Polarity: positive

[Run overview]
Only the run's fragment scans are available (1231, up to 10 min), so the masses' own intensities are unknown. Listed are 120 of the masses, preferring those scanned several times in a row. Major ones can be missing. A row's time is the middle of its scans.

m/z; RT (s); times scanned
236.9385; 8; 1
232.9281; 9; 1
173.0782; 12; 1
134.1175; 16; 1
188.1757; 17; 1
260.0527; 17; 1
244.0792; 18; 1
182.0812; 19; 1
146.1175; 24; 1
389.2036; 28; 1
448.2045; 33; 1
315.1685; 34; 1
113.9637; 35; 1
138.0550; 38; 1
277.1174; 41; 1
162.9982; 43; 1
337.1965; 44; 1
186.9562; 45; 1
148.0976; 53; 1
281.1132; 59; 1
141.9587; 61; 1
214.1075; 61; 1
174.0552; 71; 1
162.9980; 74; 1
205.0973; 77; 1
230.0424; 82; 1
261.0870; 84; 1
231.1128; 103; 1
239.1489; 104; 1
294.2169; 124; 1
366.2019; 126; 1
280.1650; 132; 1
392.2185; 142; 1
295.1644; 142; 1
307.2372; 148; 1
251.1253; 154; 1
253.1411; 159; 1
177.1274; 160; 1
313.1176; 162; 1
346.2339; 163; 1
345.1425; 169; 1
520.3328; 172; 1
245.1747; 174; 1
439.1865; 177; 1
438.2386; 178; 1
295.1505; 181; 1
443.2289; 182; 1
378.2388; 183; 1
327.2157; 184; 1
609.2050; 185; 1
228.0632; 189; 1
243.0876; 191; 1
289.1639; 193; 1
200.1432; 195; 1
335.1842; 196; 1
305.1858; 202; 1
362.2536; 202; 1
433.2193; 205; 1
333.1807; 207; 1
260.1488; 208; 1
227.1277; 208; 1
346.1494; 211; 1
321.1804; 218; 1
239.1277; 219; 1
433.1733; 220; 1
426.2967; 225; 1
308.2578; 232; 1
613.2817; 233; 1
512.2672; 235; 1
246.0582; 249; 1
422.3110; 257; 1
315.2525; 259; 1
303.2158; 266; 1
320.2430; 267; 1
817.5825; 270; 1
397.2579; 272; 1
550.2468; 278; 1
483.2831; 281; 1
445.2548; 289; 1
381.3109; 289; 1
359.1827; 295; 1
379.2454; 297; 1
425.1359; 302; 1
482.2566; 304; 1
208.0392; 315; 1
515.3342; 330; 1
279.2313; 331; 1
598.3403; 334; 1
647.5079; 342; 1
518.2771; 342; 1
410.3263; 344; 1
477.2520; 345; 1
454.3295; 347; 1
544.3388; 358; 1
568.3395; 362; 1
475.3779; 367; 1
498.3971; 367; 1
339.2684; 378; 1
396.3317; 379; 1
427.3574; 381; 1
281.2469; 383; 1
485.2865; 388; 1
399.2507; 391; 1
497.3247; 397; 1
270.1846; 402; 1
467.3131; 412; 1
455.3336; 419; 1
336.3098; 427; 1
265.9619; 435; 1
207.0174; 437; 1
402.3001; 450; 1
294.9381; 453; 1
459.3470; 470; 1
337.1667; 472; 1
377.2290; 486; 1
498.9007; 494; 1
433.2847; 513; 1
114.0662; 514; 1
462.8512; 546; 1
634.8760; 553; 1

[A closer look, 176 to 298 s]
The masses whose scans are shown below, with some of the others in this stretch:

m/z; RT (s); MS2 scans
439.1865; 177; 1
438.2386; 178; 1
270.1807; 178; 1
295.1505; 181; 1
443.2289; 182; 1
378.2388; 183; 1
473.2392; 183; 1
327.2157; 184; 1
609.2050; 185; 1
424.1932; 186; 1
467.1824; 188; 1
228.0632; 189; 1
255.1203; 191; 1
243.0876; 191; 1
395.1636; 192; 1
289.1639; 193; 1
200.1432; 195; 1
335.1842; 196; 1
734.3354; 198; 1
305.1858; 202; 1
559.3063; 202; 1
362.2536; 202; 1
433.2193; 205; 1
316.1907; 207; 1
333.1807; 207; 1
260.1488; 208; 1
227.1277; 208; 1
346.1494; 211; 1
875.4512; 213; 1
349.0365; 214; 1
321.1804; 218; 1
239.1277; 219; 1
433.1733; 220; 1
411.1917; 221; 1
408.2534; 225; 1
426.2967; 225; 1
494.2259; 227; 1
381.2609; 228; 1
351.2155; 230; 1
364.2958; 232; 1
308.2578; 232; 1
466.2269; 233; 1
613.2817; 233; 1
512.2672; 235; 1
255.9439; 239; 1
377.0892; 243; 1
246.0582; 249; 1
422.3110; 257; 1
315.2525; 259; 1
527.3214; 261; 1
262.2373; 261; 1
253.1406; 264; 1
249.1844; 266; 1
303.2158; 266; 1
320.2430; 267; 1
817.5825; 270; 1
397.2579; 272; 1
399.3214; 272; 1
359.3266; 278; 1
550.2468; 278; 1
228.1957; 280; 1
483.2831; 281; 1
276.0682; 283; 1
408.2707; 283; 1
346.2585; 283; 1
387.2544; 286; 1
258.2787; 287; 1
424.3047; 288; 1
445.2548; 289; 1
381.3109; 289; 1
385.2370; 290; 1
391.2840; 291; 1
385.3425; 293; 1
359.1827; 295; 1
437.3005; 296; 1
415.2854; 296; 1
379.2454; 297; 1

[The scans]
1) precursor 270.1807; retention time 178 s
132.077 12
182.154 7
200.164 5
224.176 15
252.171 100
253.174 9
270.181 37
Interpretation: Ion C13H24N3O3+, likely [M+H]+ of C13H23N3O3; structure open. (p = 0.85).
Peak formulas, by exact mass:
- m/z 270.181 C13H24N3O3+ precursor
- m/z 252.171 C13H22N3O2+ (H2O lost)
- m/z 224.176 C12H22N3O+ (CH2O2 lost)
- m/z 200.164 C11H22NO2+ (C2H2N2O lost)
- m/z 182.154 C11H20NO+ (C2H4N2O2 lost)
- m/z 132.077 C4H10N3O2+

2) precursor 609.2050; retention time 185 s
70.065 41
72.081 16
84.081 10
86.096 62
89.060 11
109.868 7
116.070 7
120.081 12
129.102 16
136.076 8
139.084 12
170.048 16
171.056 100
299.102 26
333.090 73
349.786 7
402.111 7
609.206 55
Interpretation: Small ions: 136.076 C8H10NO+, 129.102 C6H13N2O+, 120.081 C8H10N+, 116.070 C5H10NO2+, 89.060 C4H9O2+, 86.096 C5H12N+, 84.081 C5H10N+, 72.081 C4H10N+, 70.065 C4H8N+. Often a marker: 86.096 (leucine or isoleucine immonium), 70.065 (proline immonium); isomers are possible.

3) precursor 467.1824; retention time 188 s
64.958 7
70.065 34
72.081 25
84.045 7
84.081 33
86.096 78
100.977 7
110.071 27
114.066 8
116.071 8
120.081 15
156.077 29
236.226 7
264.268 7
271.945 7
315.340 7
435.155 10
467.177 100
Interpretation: Mass differences fit CH4O to 435.155. Small ions: 156.077 C6H10N3O2+, 120.081 C8H10N+, 116.071 C5H10NO2+, 114.066 C4H8N3O+, 110.071 C5H8N3+, 86.096 C5H12N+, 84.081 C5H10N+, 84.045 C4H6NO+, 72.081 C4H10N+, 70.065 C4H8N+. Often a marker: 120.081 (phenylalanine immonium), 110.071 (histidine immonium), 86.096 (leucine or isoleucine immonium); isomers are possible.

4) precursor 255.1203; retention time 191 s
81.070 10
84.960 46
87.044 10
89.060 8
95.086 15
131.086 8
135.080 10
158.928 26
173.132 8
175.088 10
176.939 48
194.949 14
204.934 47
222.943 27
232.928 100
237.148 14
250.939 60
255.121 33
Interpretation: Likely inorganic or metal-containing ion. (p = 0.80)

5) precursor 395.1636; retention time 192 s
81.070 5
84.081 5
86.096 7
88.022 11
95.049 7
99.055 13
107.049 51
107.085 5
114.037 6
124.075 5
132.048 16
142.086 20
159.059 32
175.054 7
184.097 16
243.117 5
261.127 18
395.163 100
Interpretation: Ion formula C19H27N2O5S+; adduct and structure open. (p = 0.91).
Peak formulas, by exact mass:
- m/z 395.163 C19H27N2O5S+ precursor
- m/z 261.127 C11H21N2O3S+
- m/z 243.117 C11H19N2O2S+
- m/z 184.097 C9H14NO3+
- m/z 159.059 C6H11N2OS+
- m/z 142.086 C7H12NO2+
- m/z 132.048 C5H10NOS+
- m/z 124.075 C7H10NO+
- m/z 114.037 C5H8NS+
- m/z 107.085 C8H11+
- m/z 107.049 C7H7O+
- m/z 99.055 C4H7N2O+
- m/z 95.049 C6H7O+
- m/z 88.022 C3H6NS+
- m/z 86.096 C5H12N+
- m/z 84.081 C5H10N+
- m/z 81.070 C6H9+

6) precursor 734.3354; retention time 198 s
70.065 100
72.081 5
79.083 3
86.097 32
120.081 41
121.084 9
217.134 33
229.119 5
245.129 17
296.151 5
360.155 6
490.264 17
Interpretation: Ion C33H48N7O12+, likely [M+H]+ of C33H47N7O12; structure open. (p = 0.98).
Peak formulas, by exact mass:
- m/z 360.155 C18H22N3O5+
- m/z 296.151 C16H18N5O+
- m/z 245.129 C14H17N2O2+
- m/z 217.134 C13H17N2O+
- m/z 120.081 C8H10N+
- m/z 86.097 C5H12N+
- m/z 72.081 C4H10N+
- m/z 70.065 C4H8N+

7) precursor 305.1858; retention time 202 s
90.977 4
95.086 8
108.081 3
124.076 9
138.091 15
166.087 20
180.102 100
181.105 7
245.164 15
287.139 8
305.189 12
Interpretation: Ion formula C17H25N2O3+; adduct and structure open. (p = 0.98).
Peak formulas, by exact mass:
- m/z 305.189 C17H25N2O3+ precursor
- m/z 245.164 C15H21N2O+ (C2H4O2 lost)
- m/z 180.102 C10H14NO2+
- m/z 166.087 C9H12NO2+
- m/z 138.091 C8H12NO+
- m/z 124.076 C7H10NO+
- m/z 95.086 C7H11+

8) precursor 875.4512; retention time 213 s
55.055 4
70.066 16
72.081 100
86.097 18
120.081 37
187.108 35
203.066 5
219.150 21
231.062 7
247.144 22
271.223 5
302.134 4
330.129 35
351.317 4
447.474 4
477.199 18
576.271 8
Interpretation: Ion C41H63N8O13+, likely [M+H]+ of C41H62N8O13; structure open. (p = 0.95).
Peak formulas, by exact mass:
- m/z 576.271 C32H38N3O7+
- m/z 330.129 C13H20N3O7+
- m/z 247.144 C14H19N2O2+
- m/z 231.062 C9H7N6O2+
- m/z 219.150 C13H19N2O+
- m/z 203.066 C7H11N2O5+
- m/z 187.108 C8H15N2O3+
- m/z 120.081 C8H10N+
- m/z 86.097 C5H12N+
- m/z 72.081 C4H10N+
- m/z 70.066 C4H8N+
- m/z 55.055 C4H7+

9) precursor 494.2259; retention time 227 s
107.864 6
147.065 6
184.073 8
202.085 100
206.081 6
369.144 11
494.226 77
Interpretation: Ion formula C25H33N3NaO6+; adduct and structure open. Another ion of the same compound would help confirm this. (p = 0.91).
Peak formulas, by exact mass:
- m/z 494.226 C25H33N3NaO6+ precursor
- m/z 369.144 C20H21N2O5+
- m/z 206.081 C11H12NO3+
- m/z 202.085 C10H13NNaO2+
- m/z 147.065 C6H11O4+

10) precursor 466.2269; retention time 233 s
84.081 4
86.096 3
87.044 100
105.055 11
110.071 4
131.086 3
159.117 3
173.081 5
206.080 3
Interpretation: Ion C20H36NO11+, likely [M+NH4]+ of C20H32O11; structure open. (p = 0.83).
Peak formulas, by exact mass:
- m/z 173.081 C8H13O4+
- m/z 105.055 C4H9O3+
- m/z 87.044 C4H7O2+
Structure candidates for C20H32O11 [M+NH4]+, most likely first:
- 0.46 CC(O)CC(=O)OC(C)CC(=O)OC(C)CC(=O)OC(C)CC(=O)OC(C)CC(=O)O
- 0.54 none of these

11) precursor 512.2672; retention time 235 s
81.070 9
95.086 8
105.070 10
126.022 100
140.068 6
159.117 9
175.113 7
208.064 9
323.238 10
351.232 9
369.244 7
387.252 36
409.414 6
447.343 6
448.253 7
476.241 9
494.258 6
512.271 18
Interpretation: Ion formula C26H42NO7S+; adduct and structure open. (p = 0.92).
Peak formulas, by exact mass:
- m/z 512.271 C26H42NO7S+ precursor
- m/z 494.258 C26H40NO6S+ (H2O lost)
- m/z 448.253 C25H38NO4S+ (CH2O2 + H2O lost)
- m/z 387.252 C24H35O4+
- m/z 369.244 C24H33O3+
- m/z 351.232 C24H31O2+
- m/z 323.238 C23H31O+
- m/z 208.064 C7H14NO4S+
- m/z 175.113 C12H15O+
- m/z 159.117 C12H15+
- m/z 126.022 C2H8NO3S+
- m/z 105.070 C8H9+
- m/z 95.086 C7H11+
- m/z 81.070 C6H9+

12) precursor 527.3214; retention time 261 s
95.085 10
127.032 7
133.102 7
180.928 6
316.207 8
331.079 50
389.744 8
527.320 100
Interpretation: Small ions: 133.102 C10H13+, 95.085 C7H11+.

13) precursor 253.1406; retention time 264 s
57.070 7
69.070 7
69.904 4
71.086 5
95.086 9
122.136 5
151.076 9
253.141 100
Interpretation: Ion C12H22NaO4+, likely [M+Na]+ of C12H22O4; structure open. Another ion of the same compound would help confirm this. (p = 0.92).
Peak formulas, by exact mass:
- m/z 253.141 C12H22NaO4+ precursor
- m/z 151.076 C9H11O2+
- m/z 95.086 C7H11+
- m/z 71.086 C5H11+
- m/z 69.070 C5H9+
- m/z 57.070 C4H9+

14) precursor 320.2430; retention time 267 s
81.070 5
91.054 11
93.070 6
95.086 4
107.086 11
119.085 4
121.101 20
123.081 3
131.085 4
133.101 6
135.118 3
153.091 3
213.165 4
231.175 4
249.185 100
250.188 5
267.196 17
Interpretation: Ion C16H34NO5+, likely [M+NH4]+ of C16H30O5; structure open. (p = 0.97).
Peak formulas, by exact mass:
- m/z 267.196 C16H27O3+ (2 H2O + NH3 lost)
- m/z 249.185 C16H25O2+
- m/z 231.175 C16H23O+
- m/z 133.101 C10H13+
- m/z 131.085 C10H11+
- m/z 121.101 C9H13+
- m/z 119.085 C9H11+
- m/z 107.086 C8H11+
- m/z 95.086 C7H11+
- m/z 93.070 C7H9+
- m/z 91.054 C7H7+
- m/z 81.070 C6H9+

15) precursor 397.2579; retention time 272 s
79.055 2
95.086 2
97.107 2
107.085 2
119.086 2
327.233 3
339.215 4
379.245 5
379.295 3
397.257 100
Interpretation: Tentative composition C22H37O6+.

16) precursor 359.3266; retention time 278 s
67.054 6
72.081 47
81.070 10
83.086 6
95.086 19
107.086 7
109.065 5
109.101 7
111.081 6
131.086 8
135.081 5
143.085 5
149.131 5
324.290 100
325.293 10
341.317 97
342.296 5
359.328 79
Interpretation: Ion C20H43N2O3+, likely [M+H]+ of C20H42N2O3; structure open. (p = 0.97).
Peak formulas, by exact mass:
- m/z 359.328 C20H43N2O3+ precursor
- m/z 341.317 C20H41N2O2+ (H2O lost)
- m/z 324.290 C20H38NO2+ (H2O + NH3 lost)
- m/z 143.085 C11H11+
- m/z 135.081 C9H11O+
- m/z 131.086 C10H11+
- m/z 111.081 C7H11O+
- m/z 109.101 C8H13+
- m/z 109.065 C7H9O+
- m/z 107.086 C8H11+
- m/z 95.086 C7H11+
- m/z 83.086 C6H11+
- m/z 81.070 C6H9+
- m/z 72.081 C4H10N+
- m/z 67.054 C5H7+
Structure candidates for C20H42N2O3 [M+H]+, most likely first:
- 0.09 NCCCCNC(=O)CCCCCCCCC(O)CCCCCCO (in silico)
- 0.07 NCCCCNC(=O)CCCCCCCC(O)CCCCCCCO (in silico)
- 0.84 none of these

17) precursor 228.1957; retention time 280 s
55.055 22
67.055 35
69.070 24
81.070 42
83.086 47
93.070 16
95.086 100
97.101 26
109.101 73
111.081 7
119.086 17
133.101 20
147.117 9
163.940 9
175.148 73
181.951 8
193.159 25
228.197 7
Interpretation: Ion formula C13H26NO2+; adduct and structure open. (p = 1.00). Class: Fatty Acyls.
Peak formulas, by exact mass:
- m/z 228.197 C13H26NO2+ precursor
- m/z 193.159 C13H21O+ (H2O + NH3 lost)
- m/z 175.148 C13H19+ (2 H2O + NH3 lost)
- m/z 147.117 C11H15+
- m/z 133.101 C10H13+
- m/z 119.086 C9H11+
- m/z 111.081 C7H11O+
- m/z 109.101 C8H13+
- m/z 97.101 C7H13+
- m/z 95.086 C7H11+
- m/z 93.070 C7H9+
- m/z 83.086 C6H11+
- m/z 81.070 C6H9+
- m/z 69.070 C5H9+
- m/z 67.055 C5H7+
- m/z 55.055 C4H7+

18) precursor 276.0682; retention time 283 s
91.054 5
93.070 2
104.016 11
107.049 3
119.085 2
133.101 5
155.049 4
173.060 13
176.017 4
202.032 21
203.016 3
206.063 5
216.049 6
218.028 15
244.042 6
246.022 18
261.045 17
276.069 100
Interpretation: Ion C14H14NO3S+, likely [M+H]+ of C14H13NO3S; structure open. (p = 0.73).
Peak formulas, by exact mass:
- m/z 276.069 C14H14NO3S+ precursor
- m/z 261.045 C13H11NO3S+•
- m/z 246.022 C12H8NO3S+ (C2H6 lost)
- m/z 244.042 C13H10NO2S+ (CH4O lost)
- m/z 218.028 C11H8NO2S+ (C3H6O lost)
- m/z 216.049 C12H10NOS+ (C2H4O2 lost)
- m/z 206.063 C11H12NOS+ (C3H2O2 lost)
- m/z 203.016 C11H7O2S+ (C3H7NO lost)
- m/z 202.032 C11H8NOS+ (C3H6O2 lost)
- m/z 176.017 C9H6NOS+
- m/z 173.060 C11H9O2+
- m/z 155.049 C11H7O+
- m/z 119.085 C9H11+
- m/z 107.049 C7H7O+
- m/z 104.016 C3H6NOS+
- m/z 93.070 C7H9+
- m/z 91.054 C7H7+

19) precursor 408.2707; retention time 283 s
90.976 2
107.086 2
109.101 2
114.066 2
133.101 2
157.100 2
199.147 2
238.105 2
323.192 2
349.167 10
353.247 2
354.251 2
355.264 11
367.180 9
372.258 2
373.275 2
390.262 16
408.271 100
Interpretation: Small ions: 133.101 C10H13+, 114.066 C4H8N3O+, 109.101 C8H13+, 107.086 C8H11+.

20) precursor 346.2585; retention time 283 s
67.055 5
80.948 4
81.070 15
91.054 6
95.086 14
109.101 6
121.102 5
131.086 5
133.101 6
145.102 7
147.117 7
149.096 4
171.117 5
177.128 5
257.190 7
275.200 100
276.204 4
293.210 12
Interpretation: Ion C18H36NO5+, likely [M+NH4]+ of C18H32O5; structure open. (p = 0.96).
Peak formulas, by exact mass:
- m/z 293.210 C18H29O3+ (2 H2O + NH3 lost)
- m/z 275.200 C18H27O2+
- m/z 257.190 C18H25O+
- m/z 177.128 C12H17O+
- m/z 171.117 C13H15+
- m/z 149.096 C10H13O+
- m/z 147.117 C11H15+
- m/z 145.102 C11H13+
- m/z 133.101 C10H13+
- m/z 131.086 C10H11+
- m/z 121.102 C9H13+
- m/z 109.101 C8H13+
- m/z 95.086 C7H11+
- m/z 91.054 C7H7+
- m/z 81.070 C6H9+
- m/z 67.055 C5H7+

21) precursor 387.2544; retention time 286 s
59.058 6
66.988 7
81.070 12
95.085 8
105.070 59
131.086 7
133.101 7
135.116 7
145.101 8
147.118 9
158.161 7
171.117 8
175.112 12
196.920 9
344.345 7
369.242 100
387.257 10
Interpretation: Formula candidates: C24H35O4+, score 0.78. Assuming C24H35O4+: assigned product ions: 369.242 C24H33O3+, 175.112 C12H15O+, 171.117 C13H15+, 147.118 C11H15+, 145.101 C11H13+, 135.116 C10H15+, 133.101 C10H13+, 131.086 C10H11+, 105.070 C8H9+, 95.085 C7H11+, 81.070 C6H9+.

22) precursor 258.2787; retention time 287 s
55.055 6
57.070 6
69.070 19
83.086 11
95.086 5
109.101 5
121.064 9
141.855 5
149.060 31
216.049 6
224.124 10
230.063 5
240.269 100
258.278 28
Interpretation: Ion C16H36NO+, likely [M+H]+ of C16H35NO; structure open. (p = 0.92).
Peak formulas, by exact mass:
- m/z 258.278 C16H36NO+ precursor
- m/z 240.269 C16H34N+ (H2O lost)
- m/z 109.101 C8H13+
- m/z 95.086 C7H11+
- m/z 83.086 C6H11+
- m/z 69.070 C5H9+
- m/z 57.070 C4H9+
- m/z 55.055 C4H7+
Structure candidates for C16H35NO [M+H]+, most likely first:
- 0.22 1-aminohexadecan-2-ol, CCCCCCCCCCCCCCC(O)CN
- 0.03 CCCCCCCCCCCCC(O)CCCN (in silico)
- 0.75 none of these

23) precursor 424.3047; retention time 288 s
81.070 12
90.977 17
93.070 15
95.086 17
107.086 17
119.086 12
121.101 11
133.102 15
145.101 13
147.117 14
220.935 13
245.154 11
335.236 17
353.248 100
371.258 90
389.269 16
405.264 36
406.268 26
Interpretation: Ion C24H42NO5+, likely [M+NH4]+ of C24H38O5; structure open. (p = 1.00).
Peak formulas, by exact mass:
- m/z 389.269 C24H37O4+ (H2O + NH3 lost)
- m/z 371.258 C24H35O3+ (2 H2O + NH3 lost)
- m/z 353.248 C24H33O2+
- m/z 335.236 C24H31O+
- m/z 147.117 C11H15+
- m/z 145.101 C11H13+
- m/z 133.102 C10H13+
- m/z 121.101 C9H13+
- m/z 119.086 C9H11+
- m/z 107.086 C8H11+
- m/z 95.086 C7H11+
- m/z 93.070 C7H9+
- m/z 81.070 C6H9+

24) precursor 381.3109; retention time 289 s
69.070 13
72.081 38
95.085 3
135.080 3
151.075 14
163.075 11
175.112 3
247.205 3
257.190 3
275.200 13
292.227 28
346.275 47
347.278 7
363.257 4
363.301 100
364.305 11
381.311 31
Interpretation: Ion C22H41N2O3+, likely [M+H]+ of C22H40N2O3; structure open. (p = 0.95).
Peak formulas, by exact mass:
- m/z 381.311 C22H41N2O3+ precursor
- m/z 363.301 C22H39N2O2+ (H2O lost)
- m/z 346.275 C22H36NO2+ (H2O + NH3 lost)
- m/z 292.227 C18H30NO2+ (C4H11NO lost)
- m/z 163.075 C10H11O2+
- m/z 151.075 C9H11O2+
- m/z 72.081 C4H10N+
- m/z 69.070 C5H9+

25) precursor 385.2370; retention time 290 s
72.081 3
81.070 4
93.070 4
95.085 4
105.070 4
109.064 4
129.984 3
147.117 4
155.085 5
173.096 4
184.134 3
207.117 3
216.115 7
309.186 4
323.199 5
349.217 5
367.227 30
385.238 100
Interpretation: Ion formula C24H33O4+; adduct and structure open. (p = 1.00).
Peak formulas, by exact mass:
- m/z 385.238 C24H33O4+ precursor
- m/z 367.227 C24H31O3+ (H2O lost)
- m/z 349.217 C24H29O2+ (2 H2O lost)
- m/z 309.186 C21H25O2+ (C3H8O2 lost)
- m/z 216.115 C14H16O2+•
- m/z 207.117 C16H15+
- m/z 173.096 C12H13O+
- m/z 155.085 C12H11+
- m/z 147.117 C11H15+
- m/z 109.064 C7H9O+
- m/z 105.070 C8H9+
- m/z 95.085 C7H11+
- m/z 93.070 C7H9+
- m/z 81.070 C6H9+

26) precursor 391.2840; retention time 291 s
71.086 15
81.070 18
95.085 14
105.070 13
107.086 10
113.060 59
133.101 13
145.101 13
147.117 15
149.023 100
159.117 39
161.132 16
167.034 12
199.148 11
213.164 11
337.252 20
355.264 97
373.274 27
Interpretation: Ion formula C24H39O4+; adduct and structure open. (p = 1.00). Class: Steroids and steroid derivatives.
Peak formulas, by exact mass:
- m/z 373.274 C24H37O3+ (H2O lost)
- m/z 355.264 C24H35O2+ (2 H2O lost)
- m/z 337.252 C24H33O+ (3 H2O lost)
- m/z 213.164 C16H21+
- m/z 199.148 C15H19+
- m/z 167.034 C8H7O4+
- m/z 161.132 C12H17+
- m/z 159.117 C12H15+
- m/z 149.023 C8H5O3+
- m/z 147.117 C11H15+
- m/z 145.101 C11H13+
- m/z 133.101 C10H13+
- m/z 113.060 C6H9O2+
- m/z 107.086 C8H11+
- m/z 105.070 C8H9+
- m/z 95.085 C7H11+
- m/z 81.070 C6H9+
- m/z 71.086 C5H11+

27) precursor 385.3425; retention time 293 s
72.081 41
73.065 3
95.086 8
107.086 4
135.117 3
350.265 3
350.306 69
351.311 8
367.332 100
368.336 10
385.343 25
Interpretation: Ion C22H45N2O3+, likely [M+H]+ of C22H44N2O3; structure open. (p = 0.97).
Peak formulas, by exact mass:
- m/z 385.343 C22H45N2O3+ precursor
- m/z 367.332 C22H43N2O2+ (H2O lost)
- m/z 350.306 C22H40NO2+ (H2O + NH3 lost)
- m/z 95.086 C7H11+
- m/z 72.081 C4H10N+

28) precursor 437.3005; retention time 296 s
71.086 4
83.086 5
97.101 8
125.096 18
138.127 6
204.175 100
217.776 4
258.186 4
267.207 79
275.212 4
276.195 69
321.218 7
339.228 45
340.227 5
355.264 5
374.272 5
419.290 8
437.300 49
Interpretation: Ion formula C24H41N2O5+; adduct and structure open. (p = 0.93).
Peak formulas, by exact mass:
- m/z 437.300 C24H41N2O5+ precursor
- m/z 419.290 C24H39N2O4+ (H2O lost)
- m/z 340.227 C22H30NO2+
- m/z 339.228 C18H31N2O4+ (C6H10O lost)
- m/z 321.218 C18H29N2O3+
- m/z 276.195 C17H26NO2+
- m/z 275.212 C17H27N2O+
- m/z 267.207 C15H27N2O2+
- m/z 258.186 C17H24NO+
- m/z 204.175 C14H22N+
- m/z 138.127 C9H16N+
- m/z 125.096 C8H13O+
- m/z 97.101 C7H13+
- m/z 83.086 C6H11+

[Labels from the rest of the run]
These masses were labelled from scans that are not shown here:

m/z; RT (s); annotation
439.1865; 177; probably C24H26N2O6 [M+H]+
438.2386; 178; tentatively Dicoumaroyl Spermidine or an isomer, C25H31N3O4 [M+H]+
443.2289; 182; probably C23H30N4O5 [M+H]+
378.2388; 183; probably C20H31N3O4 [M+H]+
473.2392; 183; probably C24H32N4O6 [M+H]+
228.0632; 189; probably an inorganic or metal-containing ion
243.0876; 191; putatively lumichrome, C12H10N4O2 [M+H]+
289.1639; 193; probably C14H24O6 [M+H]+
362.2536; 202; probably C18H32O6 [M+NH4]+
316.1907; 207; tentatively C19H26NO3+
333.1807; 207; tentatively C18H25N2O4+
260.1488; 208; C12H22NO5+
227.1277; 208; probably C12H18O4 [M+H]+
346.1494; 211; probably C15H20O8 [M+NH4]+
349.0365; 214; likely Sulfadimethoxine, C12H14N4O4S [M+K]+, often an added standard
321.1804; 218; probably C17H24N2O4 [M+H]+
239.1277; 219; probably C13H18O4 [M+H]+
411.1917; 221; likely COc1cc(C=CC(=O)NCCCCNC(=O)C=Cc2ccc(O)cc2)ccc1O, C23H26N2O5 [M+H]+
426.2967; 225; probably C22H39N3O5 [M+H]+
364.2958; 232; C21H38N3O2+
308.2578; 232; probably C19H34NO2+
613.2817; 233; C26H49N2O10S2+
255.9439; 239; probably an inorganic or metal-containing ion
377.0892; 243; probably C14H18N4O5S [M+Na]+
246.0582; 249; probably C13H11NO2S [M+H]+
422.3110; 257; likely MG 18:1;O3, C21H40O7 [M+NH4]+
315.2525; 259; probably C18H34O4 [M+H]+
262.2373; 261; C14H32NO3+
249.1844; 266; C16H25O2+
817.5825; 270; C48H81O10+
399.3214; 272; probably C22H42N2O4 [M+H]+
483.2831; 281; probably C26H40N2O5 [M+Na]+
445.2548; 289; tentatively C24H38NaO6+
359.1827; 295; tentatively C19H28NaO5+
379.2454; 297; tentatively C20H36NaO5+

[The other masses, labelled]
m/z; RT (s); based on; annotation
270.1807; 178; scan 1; probably C13H23N3O3 [M+H]+
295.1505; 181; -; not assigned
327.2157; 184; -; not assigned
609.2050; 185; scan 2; not assigned
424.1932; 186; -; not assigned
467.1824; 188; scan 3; not assigned
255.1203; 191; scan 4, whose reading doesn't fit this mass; not assigned
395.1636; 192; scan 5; C19H27N2O5S+
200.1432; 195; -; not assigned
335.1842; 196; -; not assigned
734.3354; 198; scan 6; probably C33H47N7O12 [M+H]+
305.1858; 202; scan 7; C17H25N2O3+
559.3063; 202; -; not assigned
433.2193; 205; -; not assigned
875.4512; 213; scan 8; probably C41H62N8O13 [M+H]+
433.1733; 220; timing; probably [M+Na]+ of the molecule that gives 411.1917 (C23H26N2O5)
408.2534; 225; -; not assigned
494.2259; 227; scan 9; probably C25H33N3NaO6+
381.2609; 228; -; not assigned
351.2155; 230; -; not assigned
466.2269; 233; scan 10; probably C20H32O11 [M+NH4]+
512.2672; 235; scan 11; C26H42NO7S+
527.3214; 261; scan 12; not assigned
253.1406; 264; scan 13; probably C12H22O4 [M+Na]+
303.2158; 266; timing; probably [M+H]+ of the molecule that gives 320.2430 (C16H30O5)
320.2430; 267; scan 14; probably C16H30O5 [M+NH4]+
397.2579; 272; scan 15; tentatively C22H37O6+
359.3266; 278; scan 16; probably C20H42N2O3 [M+H]+
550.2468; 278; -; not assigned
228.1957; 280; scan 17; C13H26NO2+
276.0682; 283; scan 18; probably C14H13NO3S [M+H]+
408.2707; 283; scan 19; not assigned
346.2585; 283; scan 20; probably C18H32O5 [M+NH4]+
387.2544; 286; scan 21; not assigned
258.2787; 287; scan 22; probably C16H35NO [M+H]+
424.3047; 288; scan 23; probably C24H38O5 [M+NH4]+
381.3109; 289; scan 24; probably C22H40N2O3 [M+H]+
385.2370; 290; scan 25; C24H33O4+
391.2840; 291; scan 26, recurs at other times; C24H39O4+ (perhaps background, or a peak's tail)
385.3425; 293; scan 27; probably C22H44N2O3 [M+H]+
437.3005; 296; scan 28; C24H41N2O5+
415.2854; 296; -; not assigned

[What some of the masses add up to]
- At 221 s, 2 masses probably come from one molecule, likely COc1cc(C=CC(=O)NCCCCNC(=O)C=Cc2ccc(O)cc2)ccc1O (C23H26N2O5): 411.1917 [M+H]+ and 433.1733 [M+Na]+.
- At 267 s, 2 masses probably come from one molecule, C16H30O5: 320.2430 [M+NH4]+ and 303.2158 [M+H]+.